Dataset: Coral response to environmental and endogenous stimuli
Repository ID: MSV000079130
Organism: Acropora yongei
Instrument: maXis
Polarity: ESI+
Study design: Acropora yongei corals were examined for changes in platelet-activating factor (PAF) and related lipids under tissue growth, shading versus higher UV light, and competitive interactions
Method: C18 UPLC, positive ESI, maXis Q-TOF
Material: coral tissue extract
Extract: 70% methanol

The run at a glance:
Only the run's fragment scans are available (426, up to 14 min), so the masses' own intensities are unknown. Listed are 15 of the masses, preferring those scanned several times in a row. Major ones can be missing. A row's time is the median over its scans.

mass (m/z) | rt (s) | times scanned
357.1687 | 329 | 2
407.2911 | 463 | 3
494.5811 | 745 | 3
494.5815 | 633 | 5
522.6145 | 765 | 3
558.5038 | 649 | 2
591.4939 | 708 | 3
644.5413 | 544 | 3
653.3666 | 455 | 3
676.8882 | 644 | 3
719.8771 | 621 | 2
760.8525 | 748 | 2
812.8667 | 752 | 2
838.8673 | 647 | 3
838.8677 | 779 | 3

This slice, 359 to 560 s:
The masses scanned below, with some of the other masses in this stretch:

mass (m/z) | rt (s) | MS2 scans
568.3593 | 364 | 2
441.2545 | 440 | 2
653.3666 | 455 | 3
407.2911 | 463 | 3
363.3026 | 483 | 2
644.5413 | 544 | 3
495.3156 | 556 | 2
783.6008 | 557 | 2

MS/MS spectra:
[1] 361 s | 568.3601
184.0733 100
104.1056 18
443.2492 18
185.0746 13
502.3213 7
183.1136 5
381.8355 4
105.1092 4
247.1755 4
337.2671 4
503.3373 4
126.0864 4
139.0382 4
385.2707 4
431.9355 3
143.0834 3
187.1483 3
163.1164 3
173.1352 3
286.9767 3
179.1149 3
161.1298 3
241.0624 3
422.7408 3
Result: Tentative composition C27H55NO9P+. Confidence 0.53.
Peaks:
  m/z 184.0733 C5H15NO4P+
  m/z 183.1136 C7H20O3P+
  m/z 104.1056 C5H14NO+

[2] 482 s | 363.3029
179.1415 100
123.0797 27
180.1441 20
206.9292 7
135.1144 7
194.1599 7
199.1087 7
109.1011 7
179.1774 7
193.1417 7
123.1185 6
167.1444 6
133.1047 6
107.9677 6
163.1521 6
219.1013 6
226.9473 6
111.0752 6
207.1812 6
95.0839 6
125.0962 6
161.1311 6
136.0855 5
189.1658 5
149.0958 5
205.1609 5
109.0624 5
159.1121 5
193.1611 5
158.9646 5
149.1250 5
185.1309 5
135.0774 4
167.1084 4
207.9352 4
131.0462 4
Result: Tentative composition C27H39+. The call may need more than this one scan. Much of the strong signal is not assigned to this ion.

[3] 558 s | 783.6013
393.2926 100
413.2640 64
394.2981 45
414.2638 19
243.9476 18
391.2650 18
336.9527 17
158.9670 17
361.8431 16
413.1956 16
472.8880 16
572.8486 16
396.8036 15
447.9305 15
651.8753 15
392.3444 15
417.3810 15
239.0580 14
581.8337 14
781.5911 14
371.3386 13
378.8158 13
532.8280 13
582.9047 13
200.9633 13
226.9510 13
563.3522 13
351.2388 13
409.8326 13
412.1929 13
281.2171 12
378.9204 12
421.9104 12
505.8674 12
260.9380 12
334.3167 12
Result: Tentative composition C44H84N2O7P+. This ion alone may not settle the call.

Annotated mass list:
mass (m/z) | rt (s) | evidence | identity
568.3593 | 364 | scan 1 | tentatively C27H55NO9P+
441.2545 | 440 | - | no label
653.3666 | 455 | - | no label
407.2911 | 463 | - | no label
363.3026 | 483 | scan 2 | tentatively C27H39+ (the spectrum may be mixed)
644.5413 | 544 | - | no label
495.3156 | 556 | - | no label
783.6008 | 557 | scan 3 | tentatively C44H84N2O7P+